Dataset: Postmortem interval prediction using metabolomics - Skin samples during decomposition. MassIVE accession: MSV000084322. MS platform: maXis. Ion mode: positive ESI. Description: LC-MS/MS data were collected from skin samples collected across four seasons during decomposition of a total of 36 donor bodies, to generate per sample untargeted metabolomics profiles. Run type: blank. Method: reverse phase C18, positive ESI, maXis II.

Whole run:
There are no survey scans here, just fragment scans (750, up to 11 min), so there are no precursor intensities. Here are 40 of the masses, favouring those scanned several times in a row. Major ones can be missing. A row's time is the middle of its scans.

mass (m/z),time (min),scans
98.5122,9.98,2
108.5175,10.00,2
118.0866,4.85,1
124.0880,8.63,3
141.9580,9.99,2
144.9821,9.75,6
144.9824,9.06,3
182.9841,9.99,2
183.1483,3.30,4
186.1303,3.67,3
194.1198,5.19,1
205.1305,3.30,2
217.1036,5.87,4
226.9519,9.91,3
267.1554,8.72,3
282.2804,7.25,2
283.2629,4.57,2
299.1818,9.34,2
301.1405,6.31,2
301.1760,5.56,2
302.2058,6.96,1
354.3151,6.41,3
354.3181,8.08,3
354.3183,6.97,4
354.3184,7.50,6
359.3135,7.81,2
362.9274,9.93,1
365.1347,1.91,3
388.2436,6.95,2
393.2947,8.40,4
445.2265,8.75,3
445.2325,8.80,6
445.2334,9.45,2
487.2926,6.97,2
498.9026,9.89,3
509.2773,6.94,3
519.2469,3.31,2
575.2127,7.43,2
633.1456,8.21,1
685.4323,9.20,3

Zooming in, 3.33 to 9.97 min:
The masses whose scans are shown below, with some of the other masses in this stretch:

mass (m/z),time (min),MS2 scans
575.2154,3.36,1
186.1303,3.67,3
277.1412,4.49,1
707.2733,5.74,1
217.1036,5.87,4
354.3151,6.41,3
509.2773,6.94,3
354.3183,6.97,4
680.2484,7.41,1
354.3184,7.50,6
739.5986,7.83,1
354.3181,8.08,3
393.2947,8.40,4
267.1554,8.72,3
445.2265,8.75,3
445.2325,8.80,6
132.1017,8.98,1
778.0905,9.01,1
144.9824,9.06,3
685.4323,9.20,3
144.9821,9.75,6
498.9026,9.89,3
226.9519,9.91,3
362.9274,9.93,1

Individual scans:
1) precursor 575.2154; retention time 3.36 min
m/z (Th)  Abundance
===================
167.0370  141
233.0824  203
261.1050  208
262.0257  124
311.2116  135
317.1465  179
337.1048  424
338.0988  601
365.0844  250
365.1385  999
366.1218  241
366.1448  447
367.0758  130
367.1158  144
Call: Tentative formulas, best first: C26H41O10P2+ 0.14.

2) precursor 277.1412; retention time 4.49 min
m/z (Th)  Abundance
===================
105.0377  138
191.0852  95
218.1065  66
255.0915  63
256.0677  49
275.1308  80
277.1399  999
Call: Best ion formula, uncertain: C14H22NaO4+. Another ion of the same compound would help confirm this.

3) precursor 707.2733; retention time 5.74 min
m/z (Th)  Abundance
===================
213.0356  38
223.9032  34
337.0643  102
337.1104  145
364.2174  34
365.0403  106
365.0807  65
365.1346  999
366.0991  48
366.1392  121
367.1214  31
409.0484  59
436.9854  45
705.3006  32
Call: Tentative formulas, best first: C31H47O18+ 0.41.

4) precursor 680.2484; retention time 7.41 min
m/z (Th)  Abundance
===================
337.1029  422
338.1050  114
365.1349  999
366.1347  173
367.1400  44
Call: Tentative formulas, best first: C39H38NO10+ 0.16.

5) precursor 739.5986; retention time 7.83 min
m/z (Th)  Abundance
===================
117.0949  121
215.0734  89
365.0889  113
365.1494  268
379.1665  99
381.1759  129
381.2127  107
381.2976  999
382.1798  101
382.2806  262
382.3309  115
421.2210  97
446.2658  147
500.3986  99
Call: A weak lead: MG 18:0, C21H42O4, [2M+Na]+. Another ion of the same compound would help confirm this. (p = 0.52)

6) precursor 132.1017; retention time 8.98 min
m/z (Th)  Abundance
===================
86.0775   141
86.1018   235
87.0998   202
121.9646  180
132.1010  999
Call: The ion is C6H14NO2+.

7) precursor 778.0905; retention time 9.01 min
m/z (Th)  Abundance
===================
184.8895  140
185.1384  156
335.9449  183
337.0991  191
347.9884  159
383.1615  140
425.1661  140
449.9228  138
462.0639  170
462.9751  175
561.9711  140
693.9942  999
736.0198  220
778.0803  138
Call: Unassigned.

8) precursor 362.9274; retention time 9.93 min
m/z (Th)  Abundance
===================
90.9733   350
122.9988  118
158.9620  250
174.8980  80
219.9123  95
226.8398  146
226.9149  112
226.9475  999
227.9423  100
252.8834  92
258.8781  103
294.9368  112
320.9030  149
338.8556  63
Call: Reads as salt cluster ion. (p = 0.80)

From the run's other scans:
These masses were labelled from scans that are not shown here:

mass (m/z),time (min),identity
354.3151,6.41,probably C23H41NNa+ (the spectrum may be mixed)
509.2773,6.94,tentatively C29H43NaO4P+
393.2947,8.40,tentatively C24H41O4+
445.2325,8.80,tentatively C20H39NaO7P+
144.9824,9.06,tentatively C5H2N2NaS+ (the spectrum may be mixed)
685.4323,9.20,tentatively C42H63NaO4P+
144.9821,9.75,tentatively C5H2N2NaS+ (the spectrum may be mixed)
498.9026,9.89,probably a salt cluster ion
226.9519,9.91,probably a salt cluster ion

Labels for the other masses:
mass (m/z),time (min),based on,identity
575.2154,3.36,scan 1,not assigned
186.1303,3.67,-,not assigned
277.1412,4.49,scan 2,tentatively C14H22NaO4+
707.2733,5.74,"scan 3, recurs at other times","not assigned (perhaps background, or a peak's tail)"
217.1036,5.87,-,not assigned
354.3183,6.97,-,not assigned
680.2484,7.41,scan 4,not assigned
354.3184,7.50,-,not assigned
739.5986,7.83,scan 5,"tentatively MG 18:0, C21H42O4 [2M+Na]+"
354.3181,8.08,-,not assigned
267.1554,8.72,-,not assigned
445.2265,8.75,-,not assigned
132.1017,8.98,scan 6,probably C6H14NO2+
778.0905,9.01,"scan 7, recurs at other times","not assigned (perhaps background, or a peak's tail)"
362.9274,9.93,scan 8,probably a salt cluster ion